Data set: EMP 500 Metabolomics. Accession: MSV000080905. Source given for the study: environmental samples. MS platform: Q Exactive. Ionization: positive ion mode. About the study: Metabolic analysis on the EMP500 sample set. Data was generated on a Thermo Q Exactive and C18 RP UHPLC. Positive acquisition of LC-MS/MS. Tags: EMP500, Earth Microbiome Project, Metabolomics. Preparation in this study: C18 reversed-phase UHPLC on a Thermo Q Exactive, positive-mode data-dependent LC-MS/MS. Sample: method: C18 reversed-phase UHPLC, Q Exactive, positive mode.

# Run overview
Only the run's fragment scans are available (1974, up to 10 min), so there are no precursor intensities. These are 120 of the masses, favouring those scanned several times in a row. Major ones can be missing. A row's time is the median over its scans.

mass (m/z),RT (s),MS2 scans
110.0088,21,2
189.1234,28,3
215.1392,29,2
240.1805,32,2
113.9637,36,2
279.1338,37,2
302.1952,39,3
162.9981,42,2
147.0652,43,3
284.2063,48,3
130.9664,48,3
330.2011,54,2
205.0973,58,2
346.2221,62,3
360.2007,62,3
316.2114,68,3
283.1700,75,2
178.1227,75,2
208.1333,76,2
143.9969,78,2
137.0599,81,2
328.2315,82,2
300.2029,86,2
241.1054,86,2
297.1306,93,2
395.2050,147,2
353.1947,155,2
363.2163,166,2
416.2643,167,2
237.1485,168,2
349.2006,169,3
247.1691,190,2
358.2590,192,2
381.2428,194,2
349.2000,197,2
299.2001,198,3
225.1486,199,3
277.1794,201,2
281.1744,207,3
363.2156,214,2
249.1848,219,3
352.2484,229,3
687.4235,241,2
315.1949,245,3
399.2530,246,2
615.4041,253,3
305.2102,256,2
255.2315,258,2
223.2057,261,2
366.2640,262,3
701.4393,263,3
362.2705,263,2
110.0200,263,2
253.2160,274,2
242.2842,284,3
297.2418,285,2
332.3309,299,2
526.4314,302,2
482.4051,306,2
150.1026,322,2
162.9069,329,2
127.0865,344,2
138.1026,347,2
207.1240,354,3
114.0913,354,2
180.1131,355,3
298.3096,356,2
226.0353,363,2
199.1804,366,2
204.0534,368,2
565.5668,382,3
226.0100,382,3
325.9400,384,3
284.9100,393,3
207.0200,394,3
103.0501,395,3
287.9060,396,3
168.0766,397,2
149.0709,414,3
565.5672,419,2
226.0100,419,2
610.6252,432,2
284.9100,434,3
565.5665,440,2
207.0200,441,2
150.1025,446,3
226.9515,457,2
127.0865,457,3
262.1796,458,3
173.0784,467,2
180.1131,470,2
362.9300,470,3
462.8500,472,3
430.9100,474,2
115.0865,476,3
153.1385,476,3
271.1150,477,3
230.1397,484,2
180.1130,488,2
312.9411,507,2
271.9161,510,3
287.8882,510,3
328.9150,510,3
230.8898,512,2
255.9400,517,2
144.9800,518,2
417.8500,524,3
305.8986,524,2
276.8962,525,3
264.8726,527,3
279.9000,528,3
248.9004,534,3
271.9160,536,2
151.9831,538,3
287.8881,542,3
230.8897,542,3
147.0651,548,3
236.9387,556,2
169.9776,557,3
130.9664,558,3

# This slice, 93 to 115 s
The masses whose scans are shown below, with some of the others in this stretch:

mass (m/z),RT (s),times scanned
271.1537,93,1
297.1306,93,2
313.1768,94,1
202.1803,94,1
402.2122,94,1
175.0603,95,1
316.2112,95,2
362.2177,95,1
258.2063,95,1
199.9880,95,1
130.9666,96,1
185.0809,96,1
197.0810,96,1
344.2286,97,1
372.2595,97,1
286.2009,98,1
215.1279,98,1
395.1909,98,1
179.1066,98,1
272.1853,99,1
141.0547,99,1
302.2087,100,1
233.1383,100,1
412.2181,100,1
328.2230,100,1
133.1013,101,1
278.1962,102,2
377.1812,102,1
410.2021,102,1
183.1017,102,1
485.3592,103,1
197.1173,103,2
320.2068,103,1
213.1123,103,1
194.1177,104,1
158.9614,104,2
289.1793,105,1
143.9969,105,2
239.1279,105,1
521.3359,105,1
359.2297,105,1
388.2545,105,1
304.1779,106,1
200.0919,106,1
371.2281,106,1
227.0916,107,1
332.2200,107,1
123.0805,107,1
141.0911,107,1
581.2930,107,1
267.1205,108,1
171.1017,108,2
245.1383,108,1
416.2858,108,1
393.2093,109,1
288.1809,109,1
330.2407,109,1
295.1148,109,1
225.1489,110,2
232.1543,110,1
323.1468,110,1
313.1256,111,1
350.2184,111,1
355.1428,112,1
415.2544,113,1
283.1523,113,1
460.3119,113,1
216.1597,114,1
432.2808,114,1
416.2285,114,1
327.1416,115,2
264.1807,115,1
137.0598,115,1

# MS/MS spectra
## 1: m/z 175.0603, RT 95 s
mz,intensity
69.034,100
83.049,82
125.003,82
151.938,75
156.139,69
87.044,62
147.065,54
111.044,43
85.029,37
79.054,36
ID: The ion is C7H11O5+.
Structure candidates, most likely first: O=COC1COC2C(O)COC12 as [M+H]+: 29% | O=COC(CO)C1OCC(O)C1O as [M+H-H2O]+: 6% | [2-(3,4-dihydroxyoxolan-2-yl)-2-hydroxyethyl] formate, O=COCC(O)C1OCC(O)C1O as [M+H-H2O]+: 3% | not listed: 62%
Peak formulas, by exact mass: 69.034: C4H5O+ (C3H6O4 lost) | 79.054: C6H7+ (CH4O5 lost) | 83.049: C5H7O+ (C2H4O4 lost) | 85.029: C4H5O2+ (C3H6O3 lost) | 87.044: C4H7O2+ (C3H4O3 lost) | 111.044: C6H7O2+ (CH2O2 + H2O lost) | 147.065: C6H11O4+ (CO lost)

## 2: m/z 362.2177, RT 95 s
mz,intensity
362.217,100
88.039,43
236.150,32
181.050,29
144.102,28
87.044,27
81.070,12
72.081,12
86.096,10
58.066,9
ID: Fragments with one fitting formula: 88.039 C3H6NO2+, 87.044 C4H7O2+, 86.096 C5H12N+, 81.070 C6H9+, 72.081 C4H10N+, 58.066 C3H8N+. Possible markers: 86.096 (leucine or isoleucine immonium). Formula: undetermined. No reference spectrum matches.

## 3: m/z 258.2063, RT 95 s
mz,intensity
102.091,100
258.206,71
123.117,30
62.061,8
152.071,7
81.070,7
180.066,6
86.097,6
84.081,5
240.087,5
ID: The ion is C14H28NO3+.
Peak formulas, by exact mass: 62.061: C2H8NO+ (C12H20O2 lost) | 81.070: C6H9+ (C8H19NO3 lost) | 84.081: C5H10N+ (C9H18O3 lost) | 86.097: C5H12N+ (C9H16O3 lost) | 102.091: C5H12NO+ (C9H16O2 lost) | 123.117: C9H15+ (C5H13NO3 lost) | 258.206: precursor

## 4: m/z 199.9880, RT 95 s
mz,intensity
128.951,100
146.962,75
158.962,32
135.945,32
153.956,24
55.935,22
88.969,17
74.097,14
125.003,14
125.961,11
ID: Reads as inorganic or metal-containing ion.

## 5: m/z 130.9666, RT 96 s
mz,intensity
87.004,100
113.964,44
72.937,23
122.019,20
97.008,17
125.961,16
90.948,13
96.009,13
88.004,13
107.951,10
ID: Reads as iron adduct ion (FeC2H5NO2+).

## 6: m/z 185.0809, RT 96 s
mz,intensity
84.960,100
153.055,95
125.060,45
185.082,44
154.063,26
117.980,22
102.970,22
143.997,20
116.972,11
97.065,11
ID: Neutral losses: CH4O to 153.055, C2H4O2 to 125.060. Formula: undetermined. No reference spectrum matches.

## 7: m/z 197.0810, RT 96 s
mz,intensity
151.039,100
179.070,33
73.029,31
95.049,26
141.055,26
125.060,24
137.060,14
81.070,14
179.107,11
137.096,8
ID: C10H13O4+; most likely C10H12O4 as [M+H]+. No structure assigned.
Structure candidates for C10H12O4 [M+H]+, most likely first: beta-Hydroxypropiovanillone, COc1cc(C(=O)CCO)ccc1O: 11% | not listed: 89%
Peak formulas, by exact mass: 73.029: C3H5O2+ (C7H8O2 lost) | 81.070: C6H9+ (C4H4O4 lost) | 95.049: C6H7O+ (C4H6O3 lost) | 125.060: C7H9O2+ (C3H4O2 lost) | 137.060: C8H9O2+ (C2H4O2 lost) | 141.055: C7H9O3+ (C3H4O lost) | 151.039: C8H7O3+ (C2H6O lost) | 179.070: C10H11O3+ (H2O lost)

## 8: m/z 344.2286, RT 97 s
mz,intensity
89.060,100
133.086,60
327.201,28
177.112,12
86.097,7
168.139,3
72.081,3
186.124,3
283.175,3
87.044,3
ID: [M+NH4]+ of C14H30O8: heptaethylene glycol, OCCOCCOCCOCCOCCOCCOCCO.
Structure candidates for C14H30O8 [M+NH4]+, most likely first: heptaethylene glycol, OCCOCCOCCOCCOCCOCCOCCO: 96% | not listed: 4%
Peak formulas, by exact mass: 89.060: C4H9O2+ | 133.086: C6H13O3+ | 177.112: C8H17O4+ | 327.201: C14H31O8+ (NH3 lost)

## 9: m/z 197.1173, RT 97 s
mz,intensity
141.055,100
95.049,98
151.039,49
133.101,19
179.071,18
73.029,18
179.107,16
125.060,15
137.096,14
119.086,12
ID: C11H17O3+; most likely C11H16O3 as [M+H]+. No structure assigned.
Structure candidates for C11H16O3 [M+H]+, most likely first: Loliolide, CC1(C)CC(O)CC2(C)OC(=O)C=C12: 13% | not listed: 87%
Peak formulas, by exact mass: 73.029: C3H5O2+ (C8H12O lost) | 95.049: C6H7O+ (C5H10O2 lost) | 119.086: C9H11+ (C2H6O3 lost) | 125.060: C7H9O2+ (C4H8O lost) | 133.101: C10H13+ (CH2O2 + H2O lost) | 137.096: C9H13O+ (C2H4O2 lost) | 141.055: C7H9O3+ (C4H8 lost) | 179.107: C11H15O2+ (H2O lost)

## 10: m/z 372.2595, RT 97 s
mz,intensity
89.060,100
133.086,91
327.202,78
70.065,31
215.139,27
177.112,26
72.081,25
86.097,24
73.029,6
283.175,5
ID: Tentative composition C16H38NO8+. Likely class: Organooxygen compounds.
Peak formulas, by exact mass: 73.029: C3H5O2+ | 89.060: C4H9O2+ | 133.086: C6H13O3+ | 177.112: C8H17O4+ | 283.175: C12H27O7+ (C4H11NO lost) | 327.202: C14H31O8+ (C2H7N lost)

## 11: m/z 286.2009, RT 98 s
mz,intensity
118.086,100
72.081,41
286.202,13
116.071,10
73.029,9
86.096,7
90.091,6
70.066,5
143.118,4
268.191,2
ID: The ion is C15H28NO4+.
Peak formulas, by exact mass: 70.066: C4H8N+ | 72.081: C4H10N+ | 73.029: C3H5O2+ | 86.096: C5H12N+ | 90.091: C4H12NO+ (C11H16O3 lost) | 116.071: C5H10NO2+ (C10H18O2 lost) | 118.086: C5H12NO2+ (C10H16O2 lost) | 286.202: precursor

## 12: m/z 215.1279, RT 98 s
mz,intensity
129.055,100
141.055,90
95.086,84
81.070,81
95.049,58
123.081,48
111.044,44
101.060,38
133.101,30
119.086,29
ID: C11H19O4+; most likely C11H18O4 as [M+H]+. No structure assigned.
Peak formulas, by exact mass: 81.070: C6H9+ (C5H10O4 lost) | 95.049: C6H7O+ (C5H12O3 lost) | 95.086: C7H11+ (C4H8O4 lost) | 101.060: C5H9O2+ (C6H10O2 lost) | 111.044: C6H7O2+ (C5H12O2 lost) | 119.086: C9H11+ | 123.081: C8H11O+ (C3H8O3 lost) | 129.055: C6H9O3+ (C5H10O lost) | 133.101: C10H13+ | 141.055: C7H9O3+ (C4H10O lost)

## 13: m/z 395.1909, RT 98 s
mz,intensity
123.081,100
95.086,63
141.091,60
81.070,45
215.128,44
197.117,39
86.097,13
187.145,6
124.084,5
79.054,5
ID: Neutral losses: C6H12O6 to 215.128. Fragments with one fitting formula: 95.086 C7H11+, 86.097 C5H12N+, 81.070 C6H9+, 79.054 C6H7+. Formula: undetermined. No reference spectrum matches.

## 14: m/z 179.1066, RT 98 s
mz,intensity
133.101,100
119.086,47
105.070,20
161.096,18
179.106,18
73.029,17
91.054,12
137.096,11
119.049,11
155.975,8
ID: Comes out with scan 9, and together they fit one molecule, C11H16O3, as [M+H]+ there and [M+H-H2O]+ here. So this ion is probably C11H15O2+.
Peak formulas, by exact mass: 73.029: C3H5O2+ (C8H10 lost) | 91.054: C7H7+ (C4H8O2 lost) | 105.070: C8H9+ (C3H6O2 lost) | 119.049: C8H7O+ (C3H8O lost) | 119.086: C9H11+ (C2H4O2 lost) | 133.101: C10H13+ (CH2O2 lost) | 137.096: C9H13O+ (C2H2O lost) | 161.096: C11H13O+ (H2O lost) | 179.106: precursor

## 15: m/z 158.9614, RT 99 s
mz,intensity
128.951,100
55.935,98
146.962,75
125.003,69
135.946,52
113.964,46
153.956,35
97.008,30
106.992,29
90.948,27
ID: Reads as salt cluster ion.

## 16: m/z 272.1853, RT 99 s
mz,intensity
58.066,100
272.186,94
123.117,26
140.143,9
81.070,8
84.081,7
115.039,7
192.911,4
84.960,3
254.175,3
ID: C14H26NO4+; most likely C14H25NO4 as [M+H]+. No structure assigned. Likely class: Fatty Acyls.
Structure candidates for C14H25NO4 [M+H]+, most likely first: COC(=O)CCC(=O)OC1CC(C)(C)NC(C)(C)C1: 25% | CC1(C)CC(OC(=O)CCCC(=O)O)CC(C)(C)N1: 23% | CC(CC(=O)OC1CC(C)(C)NC(C)(C)C1)C(=O)O: 4% | not listed: 48%
Peak formulas, by exact mass: 58.066: C3H8N+ | 81.070: C6H9+ (C8H17NO4 lost) | 84.081: C5H10N+ (C9H16O4 lost) | 115.039: C5H7O3+ (C9H19NO lost) | 123.117: C9H15+ (C5H11NO4 lost) | 140.143: C9H18N+ (C5H8O4 lost) | 272.186: precursor

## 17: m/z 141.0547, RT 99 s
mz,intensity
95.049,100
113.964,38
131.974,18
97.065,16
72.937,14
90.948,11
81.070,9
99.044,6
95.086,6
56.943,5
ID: The ion is C7H9O3+.
Peak formulas, by exact mass: 95.049: C6H7O+ (CH2O2 lost) | 97.065: C6H9O+ (CO2 lost) | 99.044: C5H7O2+ (C2H2O lost)

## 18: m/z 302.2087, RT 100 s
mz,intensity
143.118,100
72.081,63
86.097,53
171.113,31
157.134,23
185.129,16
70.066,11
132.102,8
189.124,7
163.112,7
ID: C14H28N3O4+; most likely C14H27N3O4 as [M+H]+. No structure assigned.
Structure candidates for C14H27N3O4 [M+H]+, most likely first: Ala-Val-Ile, CCC(C)C(NC(=O)C(NC(=O)C(C)N)C(C)C)C(=O)O: 17% | Ala-Val-Leu, CC(C)CC(NC(=O)C(NC(=O)C(C)N)C(C)C)C(=O)O: 12% | not listed: 71%
Peak formulas, by exact mass: 70.066: C4H8N+ | 72.081: C4H10N+ | 86.097: C5H12N+ | 132.102: C6H14NO2+ (C8H14N2O2 lost) | 143.118: C7H15N2O+ (C7H13NO3 lost) | 157.134: C8H17N2O+ (C6H11NO3 lost) | 163.112: C11H15O+ | 171.113: C8H15N2O2+ (C6H13NO2 lost) | 185.129: C9H17N2O2+ (C5H11NO2 lost) | 189.124: C8H17N2O3+ (C6H11NO lost)

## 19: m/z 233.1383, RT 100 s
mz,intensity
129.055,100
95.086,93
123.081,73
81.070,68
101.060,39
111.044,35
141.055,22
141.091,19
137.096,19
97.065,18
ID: Tentative composition C11H21O5+.
Peak formulas, by exact mass: 81.070: C6H9+ (C5H12O5 lost) | 95.086: C7H11+ (C4H10O5 lost) | 97.065: C6H9O+ (C5H12O4 lost) | 101.060: C5H9O2+ (C6H12O3 lost) | 111.044: C6H7O2+ | 123.081: C8H11O+ | 129.055: C6H9O3+ (C5H12O2 lost) | 137.096: C9H13O+ | 141.091: C8H13O2+ (C3H8O3 lost)

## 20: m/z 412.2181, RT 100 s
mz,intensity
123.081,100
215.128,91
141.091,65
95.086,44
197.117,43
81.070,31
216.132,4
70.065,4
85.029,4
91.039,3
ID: The ion is C17H34NO10+.
Peak formulas, by exact mass: 81.070: C6H9+ | 95.086: C7H11+ | 123.081: C8H11O+ | 141.091: C8H13O2+ | 197.117: C11H17O3+ | 215.128: C11H19O4+ (C6H15NO6 lost)

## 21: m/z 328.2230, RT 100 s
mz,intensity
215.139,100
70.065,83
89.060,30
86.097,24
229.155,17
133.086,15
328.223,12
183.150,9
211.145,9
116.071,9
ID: C16H30N3O4+; most likely C16H29N3O4 as [M+H]+. No structure assigned.
Structure candidates for C16H29N3O4 [M+H]+, most likely first: Diprotin B, CC(C)CC(NC(=O)C1CCCN1C(=O)C(N)C(C)C)C(=O)O: 18% | CCC(C)C(NC(=O)C1CCCN1C(=O)C(N)C(C)C)C(=O)O: 12% | Ile-Pro-Val, CCC(C)C(N)C(=O)N1CCCC1C(=O)NC(C(=O)O)C(C)C: 11% | Leu-Pro-Val, CC(C)CC(N)C(=O)N1CCCC1C(=O)NC(C(=O)O)C(C)C: 4% | not listed: 55%
Peak formulas, by exact mass: 70.065: C4H8N+ | 86.097: C5H12N+ | 116.071: C5H10NO2+ | 183.150: C10H19N2O+ (C6H11NO3 lost) | 211.145: C11H19N2O2+ (C5H11NO2 lost) | 215.139: C10H19N2O3+ (C6H11NO lost) | 229.155: C11H21N2O3+ (C5H9NO lost) | 328.223: precursor

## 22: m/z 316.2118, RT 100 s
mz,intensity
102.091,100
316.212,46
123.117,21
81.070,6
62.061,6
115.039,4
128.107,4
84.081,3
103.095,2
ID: C16H30NO5+; most likely C16H29NO5 as [M+H]+. No structure assigned. Likely class: Fatty Acyls.
Structure candidates for C16H29NO5 [M+H]+, most likely first: COC(=O)CCC(=O)OCCN1C(C)(C)CC(O)CC1(C)C: 11% | CC1(C)CC(OC(=O)CCCC(=O)O)CC(C)(C)N1CCO (in silico): 3% | COC(=O)CCC(=O)OC1CC(C)(C)N(CCO)C(C)(C)C1 (in silico): 3% | not listed: 83%
Peak formulas, by exact mass: 62.061: C2H8NO+ | 81.070: C6H9+ | 102.091: C5H12NO+ | 123.117: C9H15+ (C7H15NO5 lost) | 316.212: precursor

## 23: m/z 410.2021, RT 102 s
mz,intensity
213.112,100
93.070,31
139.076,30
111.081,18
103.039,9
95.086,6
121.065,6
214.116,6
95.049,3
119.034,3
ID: Tentative formulas, best first: C17H32NO10+ 0.70. The first would be C17H28O10 as [M+NH4]+. Under C17H32NO10+: assigned ions: 213.112 C11H17O4+, 139.076 C8H11O2+, 121.065 C8H9O+, 111.081 C7H11O+, 103.039 C4H7O3+, 95.086 C7H11+, 93.070 C7H9+. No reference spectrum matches.

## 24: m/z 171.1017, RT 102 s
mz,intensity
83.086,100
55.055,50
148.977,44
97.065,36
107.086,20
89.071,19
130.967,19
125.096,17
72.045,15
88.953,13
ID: The ion is C9H15O3+.
Peak formulas, by exact mass: 55.055: C4H7+ (C5H8O3 lost) | 83.086: C6H11+ (C3H4O3 lost) | 97.065: C6H9O+ (C3H6O2 lost) | 107.086: C8H11+ (CH2O2 + H2O lost) | 125.096: C8H13O+ (CH2O2 lost)

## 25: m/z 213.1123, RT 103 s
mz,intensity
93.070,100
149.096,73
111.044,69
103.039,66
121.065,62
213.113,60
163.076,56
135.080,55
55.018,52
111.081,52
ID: The ion is C11H17O4+.
Peak formulas, by exact mass: 55.018: C3H3O+ (C8H14O3 lost) | 93.070: C7H9+ (C4H8O4 lost) | 103.039: C4H7O3+ (C7H10O lost) | 111.044: C6H7O2+ (C5H10O2 lost) | 111.081: C7H11O+ (C4H6O3 lost) | 121.065: C8H9O+ (C3H8O3 lost) | 135.080: C9H11O+ (C2H6O3 lost) | 149.096: C10H13O+ (CH2O2 + H2O lost) | 163.076: C10H11O2+ | 213.113: precursor

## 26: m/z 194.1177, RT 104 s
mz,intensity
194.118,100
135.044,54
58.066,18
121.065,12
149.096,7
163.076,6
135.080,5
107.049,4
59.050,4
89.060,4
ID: The ion is C11H16NO2+.
Peak formulas, by exact mass: 58.066: C3H8N+ (C8H8O2 lost) | 59.050: C3H7O+ (C8H9NO lost) | 107.049: C7H7O+ (C4H9NO lost) | 121.065: C8H9O+ (C3H7NO lost) | 135.044: C8H7O2+ (C3H9N lost) | 135.080: C9H11O+ (C2H5NO lost) | 149.096: C10H13O+ (CH3NO lost) | 163.076: C10H11O2+ (CH5N lost) | 194.118: precursor

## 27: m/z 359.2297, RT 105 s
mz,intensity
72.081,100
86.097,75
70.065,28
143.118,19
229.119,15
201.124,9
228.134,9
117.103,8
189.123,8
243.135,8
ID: C16H31N4O5+; most likely C16H30N4O5 as [M+H]+. No structure assigned.
Peak formulas, by exact mass: 70.065: C4H8N+ | 72.081: C4H10N+ | 86.097: C5H12N+ | 117.103: C5H13N2O+ | 143.118: C7H15N2O+ | 189.123: C8H17N2O3+ (C8H14N2O2 lost) | 201.124: C9H17N2O3+ (C7H14N2O2 lost) | 228.134: C10H18N3O3+ (C6H13NO2 lost) | 229.119: C10H17N2O4+ (C6H14N2O lost) | 243.135: C11H19N2O4+ (C5H12N2O lost)

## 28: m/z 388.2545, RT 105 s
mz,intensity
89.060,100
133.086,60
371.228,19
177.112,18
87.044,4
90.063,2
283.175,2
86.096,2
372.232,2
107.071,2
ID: [M+NH4]+ of C16H34O9: Octaethylene glycol, OCCOCCOCCOCCOCCOCCOCCOCCO. Likely class: Organooxygen compounds.
Structure candidates for C16H34O9 [M+NH4]+, most likely first: Octaethylene glycol, OCCOCCOCCOCCOCCOCCOCCOCCO: 90% | not listed: 10%
Peak formulas, by exact mass: 89.060: C4H9O2+ | 133.086: C6H13O3+ | 177.112: C8H17O4+ | 371.228: C16H35O9+ (NH3 lost)

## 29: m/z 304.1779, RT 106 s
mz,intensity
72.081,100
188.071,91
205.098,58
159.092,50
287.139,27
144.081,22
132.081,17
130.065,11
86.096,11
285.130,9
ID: Fragments with one fitting formula: 159.092 C10H11N2+, 144.081 C10H10N+, 132.081 C9H10N+, 130.065 C9H8N+, 86.096 C5H12N+, 72.081 C4H10N+. Possible markers: 159.092 (tryptophan immonium). Formula: undetermined. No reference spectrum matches.

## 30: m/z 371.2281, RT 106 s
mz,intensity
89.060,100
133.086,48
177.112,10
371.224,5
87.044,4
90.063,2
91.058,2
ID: Elutes with scan 28, and together they fit one molecule, C16H34O9, as [M+NH4]+ there and [M+H]+ here. [M+H]+ of C16H34O9, probably Octaethylene glycol, OCCOCCOCCOCCOCCOCCOCCOCCO. Likely class: Organooxygen compounds.
Structure candidates for C16H34O9 [M+H]+, most likely first: Octaethylene glycol, OCCOCCOCCOCCOCCOCCOCCOCCO: 73% | not listed: 27%
Peak formulas, by exact mass: 87.044: C4H7O2+ | 89.060: C4H9O2+ | 133.086: C6H13O3+ | 177.112: C8H17O4+ (C8H18O5 lost) | 371.224: precursor

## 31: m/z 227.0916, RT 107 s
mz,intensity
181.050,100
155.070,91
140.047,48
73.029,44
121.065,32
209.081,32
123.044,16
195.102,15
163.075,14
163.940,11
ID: C11H15O5+; most likely C11H14O5 as [M+H]+. No structure assigned. Likely class: Organooxygen compounds.
Structure candidates for C11H14O5 [M+H]+, most likely first: COc1cc(C(=O)CCO)cc(OC)c1O: 44% | COc1cc(C(=O)CCO)cc(CO)c1O: 3% | not listed: 53%
Peak formulas, by exact mass: 73.029: C3H5O2+ (C8H10O3 lost) | 121.065: C8H9O+ (C3H6O4 lost) | 123.044: C7H7O2+ (C4H8O3 lost) | 140.047: C7H8O3+• | 155.070: C8H11O3+ (C3H4O2 lost) | 163.075: C10H11O2+ (CH2O2 + H2O lost) | 181.050: C9H9O4+ (C2H6O lost) | 209.081: C11H13O4+ (H2O lost)

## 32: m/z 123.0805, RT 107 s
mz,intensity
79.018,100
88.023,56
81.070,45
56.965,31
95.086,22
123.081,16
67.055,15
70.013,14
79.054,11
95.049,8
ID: C8H11O+; most likely C8H10O as [M+H]+. No structure assigned.
Peak formulas, by exact mass: 67.055: C5H7+ (C3H4O lost) | 79.018: C5H3O+ (C3H8 lost) | 79.054: C6H7+ (C2H4O lost) | 81.070: C6H9+ (C2H2O lost) | 95.049: C6H7O+ (C2H4 lost) | 95.086: C7H11+ (CO lost) | 123.081: precursor

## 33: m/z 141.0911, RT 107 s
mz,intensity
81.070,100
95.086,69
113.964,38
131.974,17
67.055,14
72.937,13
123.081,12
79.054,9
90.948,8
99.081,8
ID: The ion is C8H13O2+.
Peak formulas, by exact mass: 67.055: C5H7+ (C3H6O2 lost) | 79.054: C6H7+ (C2H6O2 lost) | 81.070: C6H9+ (C2H4O2 lost) | 95.086: C7H11+ (CH2O2 lost) | 99.081: C6H11O+ (C2H2O lost) | 123.081: C8H11O+ (H2O lost)

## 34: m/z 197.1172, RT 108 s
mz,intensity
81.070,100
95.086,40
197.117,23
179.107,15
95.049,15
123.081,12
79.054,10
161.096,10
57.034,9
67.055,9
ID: Appears at about the same time as scan 12, and together they fit one molecule, C11H18O4, as [M+H]+ there and [M+H-H2O]+ here. That would make the ion C11H17O3+.
Peak formulas, by exact mass: 57.034: C3H5O+ (C8H12O2 lost) | 67.055: C5H7+ (C6H10O3 lost) | 79.054: C6H7+ (C5H10O3 lost) | 81.070: C6H9+ (C5H8O3 lost) | 95.049: C6H7O+ (C5H10O2 lost) | 95.086: C7H11+ (C4H6O3 lost) | 123.081: C8H11O+ (C3H6O2 lost) | 161.096: C11H13O+ (2 H2O lost) | 179.107: C11H15O2+ (H2O lost) | 197.117: precursor

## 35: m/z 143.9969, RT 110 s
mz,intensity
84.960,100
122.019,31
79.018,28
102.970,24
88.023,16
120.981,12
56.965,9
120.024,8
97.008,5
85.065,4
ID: Reads as inorganic or metal-containing ion. This scan alone may not settle the call.

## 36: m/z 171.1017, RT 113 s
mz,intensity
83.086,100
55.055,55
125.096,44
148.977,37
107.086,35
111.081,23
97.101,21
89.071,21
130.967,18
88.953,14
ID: The ion is C9H15O3+.
Peak formulas, by exact mass: 55.055: C4H7+ (C5H8O3 lost) | 83.086: C6H11+ (C3H4O3 lost) | 97.101: C7H13+ (C2H2O3 lost) | 107.086: C8H11+ (CH2O2 + H2O lost) | 111.081: C7H11O+ (C2H4O2 lost) | 125.096: C8H13O+ (CH2O2 lost)

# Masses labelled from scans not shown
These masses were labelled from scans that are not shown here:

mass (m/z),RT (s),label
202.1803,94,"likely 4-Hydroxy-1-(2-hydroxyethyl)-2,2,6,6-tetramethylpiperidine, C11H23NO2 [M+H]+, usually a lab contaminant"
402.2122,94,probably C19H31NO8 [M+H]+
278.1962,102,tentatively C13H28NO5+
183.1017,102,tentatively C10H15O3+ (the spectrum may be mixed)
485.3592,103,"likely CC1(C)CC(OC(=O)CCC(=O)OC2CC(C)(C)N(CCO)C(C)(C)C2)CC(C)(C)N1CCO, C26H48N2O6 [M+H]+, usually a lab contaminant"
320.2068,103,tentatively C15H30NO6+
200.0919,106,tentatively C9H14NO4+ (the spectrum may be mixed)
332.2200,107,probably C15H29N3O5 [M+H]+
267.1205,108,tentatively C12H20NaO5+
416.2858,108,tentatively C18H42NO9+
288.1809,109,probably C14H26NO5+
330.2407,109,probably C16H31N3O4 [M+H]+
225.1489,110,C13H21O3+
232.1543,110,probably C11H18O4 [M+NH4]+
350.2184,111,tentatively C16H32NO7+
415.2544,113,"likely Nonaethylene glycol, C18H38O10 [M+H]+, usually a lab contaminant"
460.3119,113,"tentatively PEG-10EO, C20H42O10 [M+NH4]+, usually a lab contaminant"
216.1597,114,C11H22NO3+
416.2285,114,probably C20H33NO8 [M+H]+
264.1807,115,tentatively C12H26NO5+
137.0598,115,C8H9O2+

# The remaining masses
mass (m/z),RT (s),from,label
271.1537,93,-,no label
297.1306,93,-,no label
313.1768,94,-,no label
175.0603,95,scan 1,C7H11O5+
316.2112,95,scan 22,probably C16H29NO5 [M+H]+
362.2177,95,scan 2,no label
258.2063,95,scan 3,C14H28NO3+
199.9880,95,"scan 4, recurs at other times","probably an inorganic or metal-containing ion (perhaps background, or a peak's tail)"
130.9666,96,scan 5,probably an iron adduct ion
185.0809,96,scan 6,no label
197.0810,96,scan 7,probably C10H12O4 [M+H]+
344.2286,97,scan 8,"heptaethylene glycol, C14H30O8 [M+NH4]+, usually a lab contaminant"
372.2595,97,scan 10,tentatively C16H38NO8+
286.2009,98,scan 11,C15H28NO4+
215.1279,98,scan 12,probably C11H18O4 [M+H]+
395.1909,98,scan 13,no label
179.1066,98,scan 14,C11H15O2+
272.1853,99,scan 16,probably C14H25NO4 [M+H]+
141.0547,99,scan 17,C7H9O3+
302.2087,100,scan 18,probably C14H27N3O4 [M+H]+
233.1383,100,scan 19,tentatively C11H21O5+
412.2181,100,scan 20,C17H34NO10+
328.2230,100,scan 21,probably C16H29N3O4 [M+H]+
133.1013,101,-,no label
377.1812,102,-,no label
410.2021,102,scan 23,no label
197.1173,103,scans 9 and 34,probably C11H16O3 [M+H]+
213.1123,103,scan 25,C11H17O4+
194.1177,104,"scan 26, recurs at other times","C11H16NO2+ (perhaps background, or a peak's tail)"
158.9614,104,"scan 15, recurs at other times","probably a salt cluster ion (perhaps background, or a peak's tail)"
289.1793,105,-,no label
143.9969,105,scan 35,probably an inorganic or metal-containing ion
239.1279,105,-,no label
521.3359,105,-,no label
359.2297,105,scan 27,probably C16H30N4O5 [M+H]+
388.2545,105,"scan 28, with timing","probably [M+NH4]+ of the molecule that gives 371.2281 (likely Octaethylene glycol), usually a lab contaminant"
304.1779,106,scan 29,no label
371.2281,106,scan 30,"likely Octaethylene glycol, C16H34O9 [M+H]+, usually a lab contaminant"
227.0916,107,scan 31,probably C11H14O5 [M+H]+
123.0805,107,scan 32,probably C8H10O [M+H]+
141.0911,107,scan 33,C8H13O2+
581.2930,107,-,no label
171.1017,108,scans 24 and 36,C9H15O3+
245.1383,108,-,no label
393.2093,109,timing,"probably [M+Na]+ of the molecule that gives 371.2281 (likely Octaethylene glycol), usually a lab contaminant"
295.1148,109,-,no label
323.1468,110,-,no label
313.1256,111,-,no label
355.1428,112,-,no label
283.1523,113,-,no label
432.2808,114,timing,"probably [M+NH4]+ of the molecule that gives 415.2544 (likely Nonaethylene glycol), usually a lab contaminant"
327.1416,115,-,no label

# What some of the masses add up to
- At 106 s, 3 masses probably come from one molecule, likely Octaethylene glycol (C16H34O9), usually a lab contaminant: 371.2281 [M+H]+, 393.2093 [M+Na]+ and 388.2545 [M+NH4]+.
- At 113 s, 2 masses probably come from one molecule, likely Nonaethylene glycol (C18H38O10), usually a lab contaminant: 415.2544 [M+H]+ and 432.2808 [M+NH4]+.